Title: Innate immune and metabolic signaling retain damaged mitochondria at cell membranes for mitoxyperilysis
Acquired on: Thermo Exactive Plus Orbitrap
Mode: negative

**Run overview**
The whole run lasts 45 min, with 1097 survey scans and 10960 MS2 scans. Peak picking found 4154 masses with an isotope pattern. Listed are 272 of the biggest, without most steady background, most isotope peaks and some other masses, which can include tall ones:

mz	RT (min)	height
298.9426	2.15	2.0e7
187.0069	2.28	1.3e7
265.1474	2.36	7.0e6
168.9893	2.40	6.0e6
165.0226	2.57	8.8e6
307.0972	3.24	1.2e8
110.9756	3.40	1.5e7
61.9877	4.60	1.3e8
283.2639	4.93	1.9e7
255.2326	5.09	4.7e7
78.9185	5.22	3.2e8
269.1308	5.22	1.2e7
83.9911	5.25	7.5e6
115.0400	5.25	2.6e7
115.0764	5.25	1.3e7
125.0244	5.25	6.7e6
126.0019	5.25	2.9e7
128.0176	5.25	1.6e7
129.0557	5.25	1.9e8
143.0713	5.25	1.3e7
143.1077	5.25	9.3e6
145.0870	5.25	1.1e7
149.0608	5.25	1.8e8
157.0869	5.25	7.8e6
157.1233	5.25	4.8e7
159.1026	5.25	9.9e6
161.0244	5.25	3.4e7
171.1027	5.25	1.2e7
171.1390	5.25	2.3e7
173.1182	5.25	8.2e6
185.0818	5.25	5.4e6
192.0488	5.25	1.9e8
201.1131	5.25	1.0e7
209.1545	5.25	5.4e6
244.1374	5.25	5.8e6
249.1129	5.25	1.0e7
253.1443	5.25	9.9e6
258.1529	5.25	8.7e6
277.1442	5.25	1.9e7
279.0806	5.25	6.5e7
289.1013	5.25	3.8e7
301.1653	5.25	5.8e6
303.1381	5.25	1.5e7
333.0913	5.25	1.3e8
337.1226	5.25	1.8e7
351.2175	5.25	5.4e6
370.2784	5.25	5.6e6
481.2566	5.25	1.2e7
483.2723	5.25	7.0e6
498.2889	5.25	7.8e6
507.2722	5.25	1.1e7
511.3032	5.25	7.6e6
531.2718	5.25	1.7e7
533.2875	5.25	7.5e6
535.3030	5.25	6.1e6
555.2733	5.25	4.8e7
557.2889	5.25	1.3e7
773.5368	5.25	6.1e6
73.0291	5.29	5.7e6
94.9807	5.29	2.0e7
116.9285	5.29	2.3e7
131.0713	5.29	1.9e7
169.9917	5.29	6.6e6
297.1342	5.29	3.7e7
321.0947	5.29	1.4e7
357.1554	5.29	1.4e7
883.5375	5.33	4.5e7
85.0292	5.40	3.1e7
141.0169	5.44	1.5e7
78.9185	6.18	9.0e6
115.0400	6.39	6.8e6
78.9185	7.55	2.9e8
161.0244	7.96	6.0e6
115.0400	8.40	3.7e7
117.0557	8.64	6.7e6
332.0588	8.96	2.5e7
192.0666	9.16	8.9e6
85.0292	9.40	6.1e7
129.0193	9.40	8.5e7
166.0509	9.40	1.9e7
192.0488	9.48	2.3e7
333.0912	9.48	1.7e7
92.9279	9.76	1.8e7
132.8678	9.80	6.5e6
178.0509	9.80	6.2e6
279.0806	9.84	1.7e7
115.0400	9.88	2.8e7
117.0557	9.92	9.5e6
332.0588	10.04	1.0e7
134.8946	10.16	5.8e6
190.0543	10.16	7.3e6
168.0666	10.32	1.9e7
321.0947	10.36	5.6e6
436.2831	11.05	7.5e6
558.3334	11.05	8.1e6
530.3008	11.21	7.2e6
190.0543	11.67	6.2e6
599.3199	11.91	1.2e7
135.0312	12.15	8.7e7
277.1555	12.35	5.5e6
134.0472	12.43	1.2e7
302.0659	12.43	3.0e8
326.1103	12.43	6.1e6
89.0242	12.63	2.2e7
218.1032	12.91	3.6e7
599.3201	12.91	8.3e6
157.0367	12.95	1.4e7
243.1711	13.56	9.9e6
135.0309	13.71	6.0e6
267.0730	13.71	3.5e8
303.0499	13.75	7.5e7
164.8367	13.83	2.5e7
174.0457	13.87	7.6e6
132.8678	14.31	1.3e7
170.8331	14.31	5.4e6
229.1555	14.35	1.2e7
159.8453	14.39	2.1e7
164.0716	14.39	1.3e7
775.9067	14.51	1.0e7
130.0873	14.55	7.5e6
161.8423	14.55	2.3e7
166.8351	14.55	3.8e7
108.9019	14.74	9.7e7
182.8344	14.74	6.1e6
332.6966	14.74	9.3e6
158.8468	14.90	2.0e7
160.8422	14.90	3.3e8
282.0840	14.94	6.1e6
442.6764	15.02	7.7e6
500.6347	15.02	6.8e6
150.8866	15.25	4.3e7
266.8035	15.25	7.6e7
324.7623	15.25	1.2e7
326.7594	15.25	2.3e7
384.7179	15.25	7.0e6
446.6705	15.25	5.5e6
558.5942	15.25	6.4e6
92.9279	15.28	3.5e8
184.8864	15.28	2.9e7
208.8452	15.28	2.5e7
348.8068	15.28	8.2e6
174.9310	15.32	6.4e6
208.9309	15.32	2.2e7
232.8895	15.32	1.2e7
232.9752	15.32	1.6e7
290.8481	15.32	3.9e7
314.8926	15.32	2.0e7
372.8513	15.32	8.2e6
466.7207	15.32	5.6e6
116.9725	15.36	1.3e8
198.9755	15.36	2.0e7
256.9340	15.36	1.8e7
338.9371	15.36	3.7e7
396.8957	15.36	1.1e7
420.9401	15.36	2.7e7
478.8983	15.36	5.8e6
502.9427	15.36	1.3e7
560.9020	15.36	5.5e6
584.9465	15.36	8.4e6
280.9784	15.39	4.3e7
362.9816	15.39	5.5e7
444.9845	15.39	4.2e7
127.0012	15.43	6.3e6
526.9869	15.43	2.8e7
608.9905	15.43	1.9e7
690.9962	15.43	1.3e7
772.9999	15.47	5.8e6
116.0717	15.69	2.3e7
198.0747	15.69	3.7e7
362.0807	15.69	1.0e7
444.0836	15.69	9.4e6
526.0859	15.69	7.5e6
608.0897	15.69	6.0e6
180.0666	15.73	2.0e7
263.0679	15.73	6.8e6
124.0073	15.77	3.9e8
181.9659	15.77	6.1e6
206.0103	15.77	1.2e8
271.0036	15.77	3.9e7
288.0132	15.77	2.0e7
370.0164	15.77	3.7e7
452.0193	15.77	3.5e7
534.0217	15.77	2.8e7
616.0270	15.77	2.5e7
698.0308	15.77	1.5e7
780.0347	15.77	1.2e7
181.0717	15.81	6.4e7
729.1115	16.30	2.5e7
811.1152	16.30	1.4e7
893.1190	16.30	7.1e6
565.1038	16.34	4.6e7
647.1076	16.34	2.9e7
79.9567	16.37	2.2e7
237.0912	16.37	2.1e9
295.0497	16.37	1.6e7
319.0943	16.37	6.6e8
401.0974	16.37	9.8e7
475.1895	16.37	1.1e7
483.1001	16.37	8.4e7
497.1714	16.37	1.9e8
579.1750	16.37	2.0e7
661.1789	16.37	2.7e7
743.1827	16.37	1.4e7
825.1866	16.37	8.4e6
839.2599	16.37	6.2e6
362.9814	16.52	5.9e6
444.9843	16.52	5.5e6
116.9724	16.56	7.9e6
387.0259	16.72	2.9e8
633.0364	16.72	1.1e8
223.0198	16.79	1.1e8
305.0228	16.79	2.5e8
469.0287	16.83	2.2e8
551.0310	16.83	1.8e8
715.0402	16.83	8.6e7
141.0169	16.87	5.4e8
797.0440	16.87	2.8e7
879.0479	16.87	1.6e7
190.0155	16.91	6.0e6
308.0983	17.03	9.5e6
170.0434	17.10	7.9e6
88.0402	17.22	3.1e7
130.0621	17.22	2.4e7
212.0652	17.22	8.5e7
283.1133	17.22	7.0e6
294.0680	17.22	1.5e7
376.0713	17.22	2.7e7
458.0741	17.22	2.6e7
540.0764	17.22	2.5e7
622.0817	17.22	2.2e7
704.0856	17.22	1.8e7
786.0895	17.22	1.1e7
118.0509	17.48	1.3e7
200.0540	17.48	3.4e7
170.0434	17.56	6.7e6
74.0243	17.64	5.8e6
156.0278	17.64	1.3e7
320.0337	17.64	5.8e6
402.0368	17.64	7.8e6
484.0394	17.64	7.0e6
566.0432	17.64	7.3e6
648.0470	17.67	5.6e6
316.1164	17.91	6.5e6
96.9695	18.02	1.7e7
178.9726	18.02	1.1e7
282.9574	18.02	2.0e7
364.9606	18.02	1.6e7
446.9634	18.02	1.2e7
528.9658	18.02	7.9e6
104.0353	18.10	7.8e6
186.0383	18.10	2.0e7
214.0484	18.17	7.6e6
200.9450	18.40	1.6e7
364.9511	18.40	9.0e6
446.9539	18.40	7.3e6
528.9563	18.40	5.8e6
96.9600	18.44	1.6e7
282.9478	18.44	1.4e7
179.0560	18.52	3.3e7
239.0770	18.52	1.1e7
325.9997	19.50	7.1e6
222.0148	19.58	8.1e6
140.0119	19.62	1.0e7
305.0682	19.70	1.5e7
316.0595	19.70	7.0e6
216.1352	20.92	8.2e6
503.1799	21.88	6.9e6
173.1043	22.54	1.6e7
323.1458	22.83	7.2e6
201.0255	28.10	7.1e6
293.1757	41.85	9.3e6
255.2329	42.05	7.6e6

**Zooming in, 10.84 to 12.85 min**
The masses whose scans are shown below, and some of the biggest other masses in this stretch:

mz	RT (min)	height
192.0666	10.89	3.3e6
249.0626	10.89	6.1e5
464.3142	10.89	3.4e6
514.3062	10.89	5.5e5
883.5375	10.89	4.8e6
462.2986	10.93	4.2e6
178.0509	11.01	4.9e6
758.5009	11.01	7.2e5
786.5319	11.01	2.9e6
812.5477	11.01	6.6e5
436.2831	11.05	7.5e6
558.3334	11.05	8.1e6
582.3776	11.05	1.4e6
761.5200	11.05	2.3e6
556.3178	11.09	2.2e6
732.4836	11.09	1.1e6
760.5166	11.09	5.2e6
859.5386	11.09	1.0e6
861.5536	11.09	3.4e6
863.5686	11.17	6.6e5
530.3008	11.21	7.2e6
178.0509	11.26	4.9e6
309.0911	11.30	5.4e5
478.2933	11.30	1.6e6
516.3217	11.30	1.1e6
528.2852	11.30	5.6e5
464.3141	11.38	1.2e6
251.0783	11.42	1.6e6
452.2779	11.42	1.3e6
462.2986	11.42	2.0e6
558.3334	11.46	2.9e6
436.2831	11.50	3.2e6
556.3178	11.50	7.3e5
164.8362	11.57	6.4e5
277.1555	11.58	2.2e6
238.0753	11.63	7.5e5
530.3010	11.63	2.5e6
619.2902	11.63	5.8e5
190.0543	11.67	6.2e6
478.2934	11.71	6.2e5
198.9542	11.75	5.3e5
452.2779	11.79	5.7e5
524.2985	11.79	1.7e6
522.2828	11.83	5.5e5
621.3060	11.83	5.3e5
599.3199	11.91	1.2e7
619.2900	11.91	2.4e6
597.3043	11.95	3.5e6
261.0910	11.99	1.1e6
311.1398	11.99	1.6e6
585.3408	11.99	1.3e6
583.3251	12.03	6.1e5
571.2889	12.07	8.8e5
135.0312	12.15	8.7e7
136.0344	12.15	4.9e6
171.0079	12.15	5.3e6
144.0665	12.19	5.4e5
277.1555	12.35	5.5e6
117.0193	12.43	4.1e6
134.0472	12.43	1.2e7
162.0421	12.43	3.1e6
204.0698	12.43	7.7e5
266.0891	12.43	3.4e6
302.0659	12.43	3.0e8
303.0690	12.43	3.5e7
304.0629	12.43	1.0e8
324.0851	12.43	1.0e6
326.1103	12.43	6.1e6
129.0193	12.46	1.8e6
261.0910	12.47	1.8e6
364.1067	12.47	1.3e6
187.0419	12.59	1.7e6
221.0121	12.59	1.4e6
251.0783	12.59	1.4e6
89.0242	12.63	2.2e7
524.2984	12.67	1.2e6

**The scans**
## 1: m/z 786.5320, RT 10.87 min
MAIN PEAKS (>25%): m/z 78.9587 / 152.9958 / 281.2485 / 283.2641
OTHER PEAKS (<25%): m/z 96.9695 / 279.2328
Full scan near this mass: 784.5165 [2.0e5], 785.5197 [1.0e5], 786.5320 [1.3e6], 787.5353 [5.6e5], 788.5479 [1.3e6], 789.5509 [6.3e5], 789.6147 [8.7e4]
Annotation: A weak lead: PS 36:2, C42H78NO10P, [M-H]-.
Peaks:
- m/z 78.9587 O3P-
- m/z 96.9695 H2O4P-
- m/z 152.9958 C3H6O5P-
- m/z 279.2328 C18H31O2-
- m/z 281.2485 C18H33O2-
- m/z 283.2641 C18H35O2-

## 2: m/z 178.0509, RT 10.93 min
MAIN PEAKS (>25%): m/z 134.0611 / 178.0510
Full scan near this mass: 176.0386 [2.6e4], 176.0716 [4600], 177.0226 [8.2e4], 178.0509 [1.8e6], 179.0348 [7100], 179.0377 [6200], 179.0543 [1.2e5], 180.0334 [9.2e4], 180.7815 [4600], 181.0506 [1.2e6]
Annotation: [M-H]- of C9H9NO3; a weak lead is Hippuric acid, O=C(O)CNC(=O)c1ccccc1 or something close to it.
Peaks:
- m/z 134.0611 C8H8NO- (loss of CO2)
- m/z 178.0510 precursor
Chance of each structure for C9H9NO3 [M-H]-:
- Hippuric acid, O=C(O)CNC(=O)c1ccccc1: 0.37
- not listed: 0.63

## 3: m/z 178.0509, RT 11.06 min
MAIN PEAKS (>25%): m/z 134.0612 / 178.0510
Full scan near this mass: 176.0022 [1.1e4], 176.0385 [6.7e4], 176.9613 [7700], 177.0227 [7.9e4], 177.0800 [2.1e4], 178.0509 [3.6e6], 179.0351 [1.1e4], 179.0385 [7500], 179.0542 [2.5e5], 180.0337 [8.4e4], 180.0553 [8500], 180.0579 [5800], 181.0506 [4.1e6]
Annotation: [M-H]- of C9H9NO3; a weak lead is Hippuric acid, O=C(O)CNC(=O)c1ccccc1 or something close to it.
Peaks:
- m/z 134.0612 C8H8NO- (loss of CO2)
- m/z 178.0510 precursor
Chance of each structure for C9H9NO3 [M-H]-:
- Hippuric acid, O=C(O)CNC(=O)c1ccccc1: 0.37
- not listed: 0.63

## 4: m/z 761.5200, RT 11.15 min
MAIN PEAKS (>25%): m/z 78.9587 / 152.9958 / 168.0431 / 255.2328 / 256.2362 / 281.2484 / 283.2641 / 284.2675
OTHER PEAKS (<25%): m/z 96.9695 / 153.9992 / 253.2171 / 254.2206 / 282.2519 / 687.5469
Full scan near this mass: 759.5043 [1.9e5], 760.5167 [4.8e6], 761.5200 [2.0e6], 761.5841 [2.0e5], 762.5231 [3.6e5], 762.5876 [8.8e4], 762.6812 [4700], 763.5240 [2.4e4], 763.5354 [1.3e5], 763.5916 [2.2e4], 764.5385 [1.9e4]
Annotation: A weak lead: PS 34:1, C40H76NO10P, [M-H]-. What was isolated is the M+1 isotope of that ion.

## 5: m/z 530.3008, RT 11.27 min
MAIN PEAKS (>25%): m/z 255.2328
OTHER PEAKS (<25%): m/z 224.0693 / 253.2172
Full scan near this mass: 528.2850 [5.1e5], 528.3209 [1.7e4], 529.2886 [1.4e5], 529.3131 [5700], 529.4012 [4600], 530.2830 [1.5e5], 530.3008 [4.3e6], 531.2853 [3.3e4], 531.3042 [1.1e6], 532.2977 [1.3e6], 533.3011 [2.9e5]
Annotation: Probably LPC 16:0, C24H50NO7P, as [M+Cl]-.
Peaks:
- m/z 253.2172 C16H29O2-
- m/z 255.2328 C16H31O2-

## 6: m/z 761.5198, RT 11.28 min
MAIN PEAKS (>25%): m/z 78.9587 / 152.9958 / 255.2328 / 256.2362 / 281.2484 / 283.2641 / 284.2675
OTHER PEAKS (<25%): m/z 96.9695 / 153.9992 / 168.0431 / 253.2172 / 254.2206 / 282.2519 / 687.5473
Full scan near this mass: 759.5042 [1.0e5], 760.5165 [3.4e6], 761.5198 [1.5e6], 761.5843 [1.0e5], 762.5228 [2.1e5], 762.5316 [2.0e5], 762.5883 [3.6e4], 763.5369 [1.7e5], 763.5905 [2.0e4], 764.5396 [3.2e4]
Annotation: Probably PS 34:1, C40H76NO10P, as [M-H]-. What was isolated is the M+1 isotope of that ion.

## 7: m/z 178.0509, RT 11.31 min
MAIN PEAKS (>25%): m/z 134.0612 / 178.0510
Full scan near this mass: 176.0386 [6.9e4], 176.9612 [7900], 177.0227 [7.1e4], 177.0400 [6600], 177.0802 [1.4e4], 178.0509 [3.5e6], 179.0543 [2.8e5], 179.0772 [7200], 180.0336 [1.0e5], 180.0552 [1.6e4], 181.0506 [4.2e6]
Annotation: [M-H]- of C9H9NO3; a weak lead is Hippuric acid, O=C(O)CNC(=O)c1ccccc1 or something close to it.
Peaks:
- m/z 134.0612 C8H8NO- (loss of CO2)
- m/z 178.0510 precursor
Chance of each structure for C9H9NO3 [M-H]-:
- Hippuric acid, O=C(O)CNC(=O)c1ccccc1: 0.37
- not listed: 0.63

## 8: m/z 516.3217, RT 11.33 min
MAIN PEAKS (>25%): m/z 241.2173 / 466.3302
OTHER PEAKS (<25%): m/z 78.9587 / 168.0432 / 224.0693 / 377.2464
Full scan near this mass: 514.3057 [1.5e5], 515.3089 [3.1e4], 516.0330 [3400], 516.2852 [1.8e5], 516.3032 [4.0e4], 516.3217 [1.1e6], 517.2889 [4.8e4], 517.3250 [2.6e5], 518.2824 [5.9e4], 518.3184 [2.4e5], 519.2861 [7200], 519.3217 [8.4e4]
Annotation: Probably LPC O-16:0, C24H52NO6P, as [M+Cl]-.
Peaks:
- m/z 241.2173 C15H29O2-

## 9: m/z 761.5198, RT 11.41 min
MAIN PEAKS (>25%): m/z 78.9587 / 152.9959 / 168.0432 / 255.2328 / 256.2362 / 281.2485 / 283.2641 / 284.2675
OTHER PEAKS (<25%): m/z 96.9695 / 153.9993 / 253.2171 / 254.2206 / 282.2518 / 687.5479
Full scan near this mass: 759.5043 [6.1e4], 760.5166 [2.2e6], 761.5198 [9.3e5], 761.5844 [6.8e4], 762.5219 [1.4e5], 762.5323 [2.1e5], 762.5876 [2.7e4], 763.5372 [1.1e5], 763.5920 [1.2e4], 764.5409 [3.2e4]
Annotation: Probably PS 34:1, C40H76NO10P, as [M-H]-. What was isolated is the M+1 isotope of that ion.

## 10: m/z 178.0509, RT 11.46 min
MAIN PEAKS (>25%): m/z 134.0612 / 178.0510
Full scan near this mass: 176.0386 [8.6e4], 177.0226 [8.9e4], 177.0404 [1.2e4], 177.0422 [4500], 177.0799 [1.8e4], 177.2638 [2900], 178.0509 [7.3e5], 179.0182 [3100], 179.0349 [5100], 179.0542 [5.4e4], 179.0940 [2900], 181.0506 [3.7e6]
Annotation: [M-H]- of C9H9NO3; probably Hippuric acid, O=C(O)CNC(=O)c1ccccc1 or a near isomer.
Peaks:
- m/z 134.0612 C8H8NO- (loss of CO2)
- m/z 178.0510 precursor
Chance of each structure for C9H9NO3 [M-H]-:
- Hippuric acid, O=C(O)CNC(=O)c1ccccc1: 0.46
- not listed: 0.54

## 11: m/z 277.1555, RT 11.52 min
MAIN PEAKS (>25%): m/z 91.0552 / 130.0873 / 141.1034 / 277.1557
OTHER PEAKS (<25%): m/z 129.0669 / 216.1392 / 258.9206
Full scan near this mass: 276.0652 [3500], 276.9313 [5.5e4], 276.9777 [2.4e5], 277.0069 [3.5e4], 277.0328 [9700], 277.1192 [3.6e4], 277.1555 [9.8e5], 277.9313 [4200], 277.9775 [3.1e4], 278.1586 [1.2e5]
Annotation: [M-H]- of C15H22N2O3; a weak lead is H-Phe-Leu-OH, CC(C)CC(NC(=O)C(N)Cc1ccccc1)C(=O)O or something close to it. Class: Carboxylic acids and derivatives.
Peaks:
- m/z 91.0552 C7H7-
- m/z 129.0669 C5H9N2O2-
- m/z 130.0873 C6H12NO2-
- m/z 141.1034 C7H13N2O-
- m/z 216.1392 C14H18NO- (loss of CH3NO2)
- m/z 277.1557 precursor
Chance of each structure for C15H22N2O3 [M-H]-:
- H-Phe-Leu-OH, CC(C)CC(NC(=O)C(N)Cc1ccccc1)C(=O)O: 0.16
- Phenylalanylisoleucine, CCC(C)C(NC(=O)C(N)Cc1ccccc1)C(=O)O: 0.12
- not listed: 0.72

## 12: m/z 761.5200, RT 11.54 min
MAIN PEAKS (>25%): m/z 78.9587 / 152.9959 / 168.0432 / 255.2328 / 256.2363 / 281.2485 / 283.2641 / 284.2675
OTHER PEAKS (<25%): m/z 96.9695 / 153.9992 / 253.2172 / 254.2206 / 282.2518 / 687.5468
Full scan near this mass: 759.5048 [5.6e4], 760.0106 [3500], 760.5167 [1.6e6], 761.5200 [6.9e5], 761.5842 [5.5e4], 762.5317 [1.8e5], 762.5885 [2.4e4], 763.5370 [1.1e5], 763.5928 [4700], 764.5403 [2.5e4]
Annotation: A weak lead: PS 34:1, C40H76NO10P, [M-H]-. What was isolated is the M+1 isotope of that ion.

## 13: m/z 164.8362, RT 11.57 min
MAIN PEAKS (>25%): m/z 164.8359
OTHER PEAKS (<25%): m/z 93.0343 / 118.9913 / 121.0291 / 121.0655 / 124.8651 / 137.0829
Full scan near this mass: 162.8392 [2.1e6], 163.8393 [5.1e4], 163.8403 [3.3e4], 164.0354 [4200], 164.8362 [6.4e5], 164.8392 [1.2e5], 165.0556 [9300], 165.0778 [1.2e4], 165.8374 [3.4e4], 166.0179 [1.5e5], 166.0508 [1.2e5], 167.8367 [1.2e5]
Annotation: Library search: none. No confident formula.

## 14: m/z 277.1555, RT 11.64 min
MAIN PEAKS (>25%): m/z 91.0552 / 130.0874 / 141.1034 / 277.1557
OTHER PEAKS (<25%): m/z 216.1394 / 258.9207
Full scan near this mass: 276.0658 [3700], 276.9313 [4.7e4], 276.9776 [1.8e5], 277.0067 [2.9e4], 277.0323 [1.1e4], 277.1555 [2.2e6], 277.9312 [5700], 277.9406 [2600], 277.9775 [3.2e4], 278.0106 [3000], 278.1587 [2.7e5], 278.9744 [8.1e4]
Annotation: [M-H]- of C15H22N2O3; a weak lead is H-Phe-Leu-OH, CC(C)CC(NC(=O)C(N)Cc1ccccc1)C(=O)O or something close to it. Class: Carboxylic acids and derivatives.
Peaks:
- m/z 91.0552 C7H7-
- m/z 130.0874 C6H12NO2-
- m/z 141.1034 C7H13N2O-
- m/z 216.1394 C14H18NO- (loss of CH3NO2)
- m/z 277.1557 precursor
Chance of each structure for C15H22N2O3 [M-H]-:
- H-Phe-Leu-OH, CC(C)CC(NC(=O)C(N)Cc1ccccc1)C(=O)O: 0.16
- Phenylalanylisoleucine, CCC(C)C(NC(=O)C(N)Cc1ccccc1)C(=O)O: 0.12
- not listed: 0.72

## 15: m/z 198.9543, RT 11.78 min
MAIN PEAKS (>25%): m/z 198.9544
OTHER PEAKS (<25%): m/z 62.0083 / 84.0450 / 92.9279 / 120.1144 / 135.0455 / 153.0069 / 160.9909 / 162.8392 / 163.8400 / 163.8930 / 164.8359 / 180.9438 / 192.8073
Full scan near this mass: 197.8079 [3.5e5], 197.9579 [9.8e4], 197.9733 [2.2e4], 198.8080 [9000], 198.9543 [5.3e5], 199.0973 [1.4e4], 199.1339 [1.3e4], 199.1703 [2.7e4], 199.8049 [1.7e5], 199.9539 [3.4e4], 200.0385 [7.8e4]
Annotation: Likely inorganic or metal-containing ion.

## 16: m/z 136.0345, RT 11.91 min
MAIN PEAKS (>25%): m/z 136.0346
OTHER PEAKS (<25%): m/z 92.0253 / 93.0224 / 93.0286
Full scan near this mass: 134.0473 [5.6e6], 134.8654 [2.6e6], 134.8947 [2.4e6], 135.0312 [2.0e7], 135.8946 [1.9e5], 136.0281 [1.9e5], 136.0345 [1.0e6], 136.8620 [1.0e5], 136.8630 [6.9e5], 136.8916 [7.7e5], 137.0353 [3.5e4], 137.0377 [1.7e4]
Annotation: The ion is C5H3N4O-. What was isolated is the M+1 isotope of that ion.

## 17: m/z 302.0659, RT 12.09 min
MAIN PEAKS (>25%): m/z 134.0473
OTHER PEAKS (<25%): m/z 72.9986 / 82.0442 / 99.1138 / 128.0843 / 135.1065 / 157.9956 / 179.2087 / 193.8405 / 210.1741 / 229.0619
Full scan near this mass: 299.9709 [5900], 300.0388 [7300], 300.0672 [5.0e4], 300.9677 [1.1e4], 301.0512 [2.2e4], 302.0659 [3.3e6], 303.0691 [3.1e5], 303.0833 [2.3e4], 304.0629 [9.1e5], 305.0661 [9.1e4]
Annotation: [M+Cl]- of C10H13N5O4; best candidate, uncertain: Adenosine, Nc1ncnc2c1ncn2C1OC(CO)C(O)C1O.
Peaks:
- m/z 134.0473 C5H4N5-
Chance of each structure for C10H13N5O4 [M+Cl]-:
- Adenosine, Nc1ncnc2c1ncn2C1OC(CO)C(O)C1O: 0.64
- not listed: 0.36

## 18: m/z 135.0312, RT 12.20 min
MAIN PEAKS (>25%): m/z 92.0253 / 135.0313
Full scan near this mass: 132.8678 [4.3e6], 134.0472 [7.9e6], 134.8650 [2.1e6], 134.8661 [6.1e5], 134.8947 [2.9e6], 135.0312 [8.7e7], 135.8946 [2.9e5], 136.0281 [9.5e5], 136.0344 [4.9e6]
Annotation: C5H3N4O-; most likely C5H4N4O as [M-H]-. No structure assigned. Class: Imidazopyrimidines. A better scan would help confirm this.
Peaks:
- m/z 92.0253 C4H2N3- (loss of HNCO)
- m/z 135.0313 precursor
Chance of each structure for C5H4N4O [M-H]-:
- Hypoxanthine, Oc1ncnc2nc[nH]c12: 0.23
- Allopurinol, Oc1ncnc2n[nH]cc12: 0.14
- 2-Hydroxypurine, O=c1ncc2[nH]cnc2[nH]1: 0.04
- not listed: 0.59

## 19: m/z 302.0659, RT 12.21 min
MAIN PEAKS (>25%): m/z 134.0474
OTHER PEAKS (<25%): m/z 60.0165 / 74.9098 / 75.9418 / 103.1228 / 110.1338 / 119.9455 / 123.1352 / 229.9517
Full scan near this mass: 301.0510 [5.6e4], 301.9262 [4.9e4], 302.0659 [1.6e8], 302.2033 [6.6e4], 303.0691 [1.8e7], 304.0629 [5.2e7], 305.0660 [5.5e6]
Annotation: [M+Cl]- of C10H13N5O4; best candidate, uncertain: Adenosine, Nc1ncnc2c1ncn2C1OC(CO)C(O)C1O.
Peaks:
- m/z 134.0474 C5H4N5-
Chance of each structure for C10H13N5O4 [M+Cl]-:
- Adenosine, Nc1ncnc2c1ncn2C1OC(CO)C(O)C1O: 0.64
- not listed: 0.36

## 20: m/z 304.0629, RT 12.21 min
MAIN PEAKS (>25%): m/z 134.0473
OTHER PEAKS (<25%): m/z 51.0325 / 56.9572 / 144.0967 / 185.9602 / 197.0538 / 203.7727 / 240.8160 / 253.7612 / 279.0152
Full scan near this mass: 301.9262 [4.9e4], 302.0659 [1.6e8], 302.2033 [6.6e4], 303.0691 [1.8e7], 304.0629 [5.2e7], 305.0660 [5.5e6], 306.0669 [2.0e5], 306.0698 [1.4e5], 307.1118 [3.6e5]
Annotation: [M+Cl]- of C10H13N5O4; best candidate, uncertain: Adenosine, Nc1ncnc2c1ncn2C1OC(CO)C(O)C1O. What was isolated is the M+2 isotope of that ion.

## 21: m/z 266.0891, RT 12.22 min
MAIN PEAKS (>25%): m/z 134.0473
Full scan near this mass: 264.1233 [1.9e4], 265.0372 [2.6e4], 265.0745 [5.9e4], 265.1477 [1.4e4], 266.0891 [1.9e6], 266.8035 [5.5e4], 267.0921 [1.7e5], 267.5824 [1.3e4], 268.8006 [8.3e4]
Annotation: Elutes with scan 17, and the two masses fit one molecule, C10H13N5O4, as [M+Cl]- there and [M-H]- here. [M-H]- of C10H13N5O4, probably Adenosine, Nc1ncnc2c1ncn2C1OC(CO)C(O)C1O.
Peaks:
- m/z 134.0473 C5H4N5- deprotonated adenine
Chance of each structure for C10H13N5O4 [M-H]-:
- Adenosine, Nc1ncnc2c1ncn2C1OC(CO)C(O)C1O: 0.78
- not listed: 0.22

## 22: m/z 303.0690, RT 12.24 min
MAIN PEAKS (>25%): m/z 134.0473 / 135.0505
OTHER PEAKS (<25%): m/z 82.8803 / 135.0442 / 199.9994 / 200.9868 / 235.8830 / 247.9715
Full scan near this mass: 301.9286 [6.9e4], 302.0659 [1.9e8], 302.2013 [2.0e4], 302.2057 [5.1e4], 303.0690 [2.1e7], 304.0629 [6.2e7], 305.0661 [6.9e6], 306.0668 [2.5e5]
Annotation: Tentative composition C10H13ClN5O4-. What was isolated is the M+1 isotope of that ion.

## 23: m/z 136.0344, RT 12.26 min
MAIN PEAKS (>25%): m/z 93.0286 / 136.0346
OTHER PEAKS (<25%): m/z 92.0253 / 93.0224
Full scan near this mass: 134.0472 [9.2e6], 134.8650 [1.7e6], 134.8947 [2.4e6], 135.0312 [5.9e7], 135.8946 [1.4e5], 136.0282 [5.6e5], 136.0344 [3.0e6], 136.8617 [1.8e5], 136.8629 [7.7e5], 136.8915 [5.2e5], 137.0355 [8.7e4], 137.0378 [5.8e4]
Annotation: The ion is C5H3N4O-. What was isolated is the M+1 isotope of that ion.

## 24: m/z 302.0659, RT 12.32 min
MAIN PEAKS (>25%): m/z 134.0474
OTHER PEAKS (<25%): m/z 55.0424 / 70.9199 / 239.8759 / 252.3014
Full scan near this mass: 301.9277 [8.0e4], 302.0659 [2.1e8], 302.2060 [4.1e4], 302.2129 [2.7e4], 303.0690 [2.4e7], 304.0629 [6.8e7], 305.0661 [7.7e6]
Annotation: Appears at about the same time as scan 21, and the two masses fit one molecule, C10H13N5O4, as [M-H]- there and [M+Cl]- here. [M+Cl]- of C10H13N5O4, probably Adenosine, Nc1ncnc2c1ncn2C1OC(CO)C(O)C1O.
Peaks:
- m/z 134.0474 C5H4N5- deprotonated adenine
Chance of each structure for C10H13N5O4 [M+Cl]-:
- Adenosine, Nc1ncnc2c1ncn2C1OC(CO)C(O)C1O: 0.71
- not listed: 0.29

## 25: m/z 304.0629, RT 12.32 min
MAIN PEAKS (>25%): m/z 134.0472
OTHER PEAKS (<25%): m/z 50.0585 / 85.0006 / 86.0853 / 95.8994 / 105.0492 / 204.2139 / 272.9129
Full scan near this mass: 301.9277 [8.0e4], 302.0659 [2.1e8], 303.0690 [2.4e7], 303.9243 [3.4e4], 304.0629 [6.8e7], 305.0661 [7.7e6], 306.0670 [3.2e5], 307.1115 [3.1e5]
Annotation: [M+Cl]- of C10H13N5O4; best candidate, uncertain: Adenosine, Nc1ncnc2c1ncn2C1OC(CO)C(O)C1O. What was isolated is the M+2 isotope of that ion.

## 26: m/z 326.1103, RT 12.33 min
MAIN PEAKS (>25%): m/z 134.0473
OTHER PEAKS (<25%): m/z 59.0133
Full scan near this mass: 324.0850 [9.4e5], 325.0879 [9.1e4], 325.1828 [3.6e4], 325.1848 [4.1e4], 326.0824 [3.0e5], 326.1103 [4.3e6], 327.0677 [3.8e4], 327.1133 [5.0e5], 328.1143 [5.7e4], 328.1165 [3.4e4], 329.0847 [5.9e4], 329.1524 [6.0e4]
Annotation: Appears at about the same time as scan 21, and together they fit one molecule, C10H13N5O4, as [M-H]- there and [M+CH3COO]- here. [M+CH3COO]- of C10H13N5O4, probably Adenosine, Nc1ncnc2c1ncn2C1OC(CO)C(O)C1O. Class: Purine nucleosides.
Peaks:
- m/z 59.0133 C2H3O2-
- m/z 134.0473 C5H4N5- deprotonated adenine
Chance of each structure for C10H13N5O4 [M+CH3COO]-:
- Adenosine, Nc1ncnc2c1ncn2C1OC(CO)C(O)C1O: 0.72
- not listed: 0.28

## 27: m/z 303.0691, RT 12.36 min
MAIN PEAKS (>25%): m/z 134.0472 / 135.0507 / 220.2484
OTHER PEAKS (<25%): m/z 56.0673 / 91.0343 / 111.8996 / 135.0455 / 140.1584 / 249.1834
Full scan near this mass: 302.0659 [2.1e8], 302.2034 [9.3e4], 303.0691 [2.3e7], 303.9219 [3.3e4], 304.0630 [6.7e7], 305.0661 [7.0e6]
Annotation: Tentative composition C10H13ClN5O4-. What was isolated is the M+1 isotope of that ion.

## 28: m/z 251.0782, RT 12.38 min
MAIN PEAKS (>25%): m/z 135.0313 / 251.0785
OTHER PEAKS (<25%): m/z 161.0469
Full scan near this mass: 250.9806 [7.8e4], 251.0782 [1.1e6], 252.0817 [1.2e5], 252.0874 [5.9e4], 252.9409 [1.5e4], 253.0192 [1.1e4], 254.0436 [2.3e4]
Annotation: [M-H]- of C10H12N4O4, probably Deoxyinosine, O=c1[nH]cnc2c1ncn2C1CC(O)C(CO)O1. Class: Purine nucleosides.
Peaks:
- m/z 135.0313 C5H3N4O- from *n1cnc2c(=O)[nH]cnc21
- m/z 161.0469 C7H5N4O- (loss of C3H6O3)
- m/z 251.0785 precursor
Chance of each structure for C10H12N4O4 [M-H]-:
- Deoxyinosine, O=c1[nH]cnc2c1ncn2C1CC(O)C(CO)O1: 0.75
- not listed: 0.25

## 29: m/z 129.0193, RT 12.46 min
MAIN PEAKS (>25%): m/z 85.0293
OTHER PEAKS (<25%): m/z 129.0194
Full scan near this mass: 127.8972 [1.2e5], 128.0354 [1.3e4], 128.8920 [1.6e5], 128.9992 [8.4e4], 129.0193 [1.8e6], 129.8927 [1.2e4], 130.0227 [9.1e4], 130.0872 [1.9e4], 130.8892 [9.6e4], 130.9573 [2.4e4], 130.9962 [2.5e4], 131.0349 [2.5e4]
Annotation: C5H5O4-; most likely C5H6O4 as [M-H]-. No structure assigned. A better scan would help confirm this.
Peaks:
- m/z 85.0293 C4H5O2- (loss of CO2)
- m/z 129.0194 precursor
Chance of each structure for C5H6O4 [M-H]-:
- Itaconic acid, C=C(CC(=O)O)C(=O)O: 0.37
- 3-hydroxy-4-oxopent-2-enoic acid, CC(=O)C(O)=CC(=O)O: 0.04
- not listed: 0.59

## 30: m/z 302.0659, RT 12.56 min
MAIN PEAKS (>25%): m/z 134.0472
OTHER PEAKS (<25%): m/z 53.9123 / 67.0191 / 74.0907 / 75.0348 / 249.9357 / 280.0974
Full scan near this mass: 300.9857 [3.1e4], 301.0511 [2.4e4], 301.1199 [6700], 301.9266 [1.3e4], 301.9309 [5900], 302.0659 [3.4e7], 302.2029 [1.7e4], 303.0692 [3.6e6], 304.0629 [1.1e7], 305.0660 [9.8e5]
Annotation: This mass peaks at the same time as that of scan 21, and the two masses fit one molecule, C10H13N5O4, as [M-H]- there and [M+Cl]- here. [M+Cl]- of C10H13N5O4; best candidate, uncertain: Adenosine, Nc1ncnc2c1ncn2C1OC(CO)C(O)C1O.
Peaks:
- m/z 67.0191 C4H3O-
- m/z 134.0472 C5H4N5-
Chance of each structure for C10H13N5O4 [M+Cl]-:
- Adenosine, Nc1ncnc2c1ncn2C1OC(CO)C(O)C1O: 0.64
- not listed: 0.36

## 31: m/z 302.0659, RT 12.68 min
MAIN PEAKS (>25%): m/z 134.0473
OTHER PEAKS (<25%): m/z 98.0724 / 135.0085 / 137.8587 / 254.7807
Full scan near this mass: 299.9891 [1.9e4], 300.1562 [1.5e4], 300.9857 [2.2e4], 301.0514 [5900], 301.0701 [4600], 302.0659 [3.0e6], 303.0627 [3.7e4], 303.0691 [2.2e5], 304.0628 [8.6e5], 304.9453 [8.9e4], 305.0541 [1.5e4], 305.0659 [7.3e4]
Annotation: This mass peaks at the same time as that of scan 21, and the two masses fit one molecule, C10H13N5O4, as [M-H]- there and [M+Cl]- here. [M+Cl]- of C10H13N5O4, probably Adenosine, Nc1ncnc2c1ncn2C1OC(CO)C(O)C1O.
Peaks:
- m/z 98.0724 C4H8N3-
- m/z 134.0473 C5H4N5- deprotonated adenine
Chance of each structure for C10H13N5O4 [M+Cl]-:
- Adenosine, Nc1ncnc2c1ncn2C1OC(CO)C(O)C1O: 0.71
- not listed: 0.29

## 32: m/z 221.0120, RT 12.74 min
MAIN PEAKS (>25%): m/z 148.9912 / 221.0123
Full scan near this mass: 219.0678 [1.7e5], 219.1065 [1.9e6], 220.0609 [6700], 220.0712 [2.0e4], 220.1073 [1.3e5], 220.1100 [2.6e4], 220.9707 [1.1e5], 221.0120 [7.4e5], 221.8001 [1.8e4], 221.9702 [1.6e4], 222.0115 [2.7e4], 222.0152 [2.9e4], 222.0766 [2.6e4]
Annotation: Likely metal adduct ion.

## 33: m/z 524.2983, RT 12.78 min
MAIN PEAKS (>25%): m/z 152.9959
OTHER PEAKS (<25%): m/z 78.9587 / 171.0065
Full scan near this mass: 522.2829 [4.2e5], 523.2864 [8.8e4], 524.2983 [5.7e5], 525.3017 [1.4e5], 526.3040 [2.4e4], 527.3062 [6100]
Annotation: LPS 18:0, C24H48NO9P, [M-H]- (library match). The spectrum gives chain length, not branching or attachment site. (lysophosphatidylserine).
Peaks:
- m/z 78.9587 O3P-
- m/z 152.9959 C3H6O5P-
- m/z 171.0065 C3H8O6P-

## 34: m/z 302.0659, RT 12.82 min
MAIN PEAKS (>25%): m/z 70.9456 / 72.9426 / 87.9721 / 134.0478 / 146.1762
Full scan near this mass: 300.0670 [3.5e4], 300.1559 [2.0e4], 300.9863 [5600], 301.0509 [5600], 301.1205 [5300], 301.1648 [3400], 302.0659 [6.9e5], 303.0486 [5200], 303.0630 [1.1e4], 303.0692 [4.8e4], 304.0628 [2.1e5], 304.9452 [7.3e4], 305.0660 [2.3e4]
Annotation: This mass peaks at the same time as that of scan 21, and the two masses fit one molecule, C10H13N5O4, as [M-H]- there and [M+Cl]- here. [M+Cl]- of C10H13N5O4, probably Adenosine, Nc1ncnc2c1ncn2C1OC(CO)C(O)C1O. Much of the strong signal is not assigned to this ion.

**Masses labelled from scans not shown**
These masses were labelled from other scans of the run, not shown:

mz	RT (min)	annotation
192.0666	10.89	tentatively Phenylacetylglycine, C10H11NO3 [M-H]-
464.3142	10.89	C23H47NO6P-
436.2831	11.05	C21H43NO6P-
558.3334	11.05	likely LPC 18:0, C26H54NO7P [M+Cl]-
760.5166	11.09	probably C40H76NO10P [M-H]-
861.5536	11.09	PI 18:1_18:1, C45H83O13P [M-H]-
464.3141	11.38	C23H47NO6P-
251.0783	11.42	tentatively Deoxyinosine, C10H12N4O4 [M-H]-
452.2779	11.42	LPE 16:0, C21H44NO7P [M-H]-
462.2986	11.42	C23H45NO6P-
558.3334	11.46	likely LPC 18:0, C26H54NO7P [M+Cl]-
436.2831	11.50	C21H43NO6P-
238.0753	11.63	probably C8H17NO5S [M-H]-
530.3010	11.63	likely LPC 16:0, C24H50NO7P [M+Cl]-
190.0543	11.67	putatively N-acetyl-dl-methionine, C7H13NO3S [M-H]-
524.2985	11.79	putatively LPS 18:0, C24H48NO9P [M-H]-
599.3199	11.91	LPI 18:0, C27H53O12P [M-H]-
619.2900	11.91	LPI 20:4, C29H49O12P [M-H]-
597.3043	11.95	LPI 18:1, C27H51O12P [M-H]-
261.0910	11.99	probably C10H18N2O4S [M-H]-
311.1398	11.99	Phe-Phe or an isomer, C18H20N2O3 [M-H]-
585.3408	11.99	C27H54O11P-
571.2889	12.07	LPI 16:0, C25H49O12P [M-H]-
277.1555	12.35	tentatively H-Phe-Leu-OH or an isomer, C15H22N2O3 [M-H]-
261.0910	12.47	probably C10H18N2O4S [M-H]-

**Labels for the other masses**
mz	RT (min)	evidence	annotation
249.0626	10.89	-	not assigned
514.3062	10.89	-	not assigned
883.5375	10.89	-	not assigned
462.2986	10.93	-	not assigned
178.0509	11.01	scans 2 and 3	tentatively Hippuric acid or an isomer, C9H9NO3 [M-H]-
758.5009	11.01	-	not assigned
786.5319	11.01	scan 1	tentatively PS 36:2, C42H78NO10P [M-H]-
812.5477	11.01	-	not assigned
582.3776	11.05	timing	probably [M+CH3COO]- of the molecule that gives 558.3334 (likely LPC 18:0)
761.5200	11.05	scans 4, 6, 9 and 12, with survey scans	probably an isotope peak of 760.5166
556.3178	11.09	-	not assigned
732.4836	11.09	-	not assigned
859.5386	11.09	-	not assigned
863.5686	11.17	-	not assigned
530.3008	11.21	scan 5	likely LPC 16:0, C24H50NO7P [M+Cl]-
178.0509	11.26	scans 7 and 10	likely Hippuric acid or an isomer, C9H9NO3 [M-H]-
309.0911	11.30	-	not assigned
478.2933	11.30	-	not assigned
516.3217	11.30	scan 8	likely LPC O-16:0, C24H52NO6P [M+Cl]-
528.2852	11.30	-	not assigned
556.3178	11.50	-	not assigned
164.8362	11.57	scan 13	not assigned
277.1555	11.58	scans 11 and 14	tentatively H-Phe-Leu-OH or an isomer, C15H22N2O3 [M-H]-
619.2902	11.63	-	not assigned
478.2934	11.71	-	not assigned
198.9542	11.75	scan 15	probably an inorganic or metal-containing ion
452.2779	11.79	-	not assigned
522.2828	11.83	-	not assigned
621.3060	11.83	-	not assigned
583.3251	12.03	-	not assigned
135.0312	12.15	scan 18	probably C5H4N4O [M-H]-
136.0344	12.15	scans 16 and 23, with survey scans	probably an isotope peak of 135.0312
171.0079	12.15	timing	probably [M+Cl]- of the molecule that gives 135.0312 (C5H4N4O)
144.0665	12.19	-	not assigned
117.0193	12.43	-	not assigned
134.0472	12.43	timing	probably an in-source fragment of the molecule that gives 302.0659 (likely Adenosine)
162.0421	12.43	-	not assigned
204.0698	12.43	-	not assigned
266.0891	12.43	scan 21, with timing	probably [M-H]- of the molecule that gives 302.0659 (likely Adenosine)
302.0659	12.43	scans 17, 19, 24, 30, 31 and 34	likely Adenosine, C10H13N5O4 [M+Cl]-
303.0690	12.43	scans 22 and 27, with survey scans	probably an isotope peak of 302.0659
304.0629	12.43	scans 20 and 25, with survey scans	probably an isotope peak of 302.0659
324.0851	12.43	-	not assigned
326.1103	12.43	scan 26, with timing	probably [M+CH3COO]- of the molecule that gives 302.0659 (likely Adenosine)
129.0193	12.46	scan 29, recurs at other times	probably C5H6O4 [M-H]- (perhaps background, or a peak's tail)
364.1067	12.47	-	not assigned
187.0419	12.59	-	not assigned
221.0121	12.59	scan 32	probably a metal adduct ion
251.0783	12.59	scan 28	likely Deoxyinosine, C10H12N4O4 [M-H]-
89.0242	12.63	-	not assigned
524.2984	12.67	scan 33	putatively LPS 18:0, C24H48NO9P [M-H]-

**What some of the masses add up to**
- At 11.05 min, 2 masses probably come from one molecule, likely LPC 18:0 (C26H54NO7P): 558.3334 [M+Cl]- and 582.3776 [M+CH3COO]-.
- At 12.15 min, 2 masses probably come from one molecule, C5H4N4O: 135.0312 [M-H]- and 171.0079 [M+Cl]-.
- At 12.43 min, 4 masses probably come from one molecule, likely Adenosine (C10H13N5O4): 302.0659 [M+Cl]-, 266.0891 [M-H]-, 326.1103 [M+CH3COO]- and 134.0472 fragment.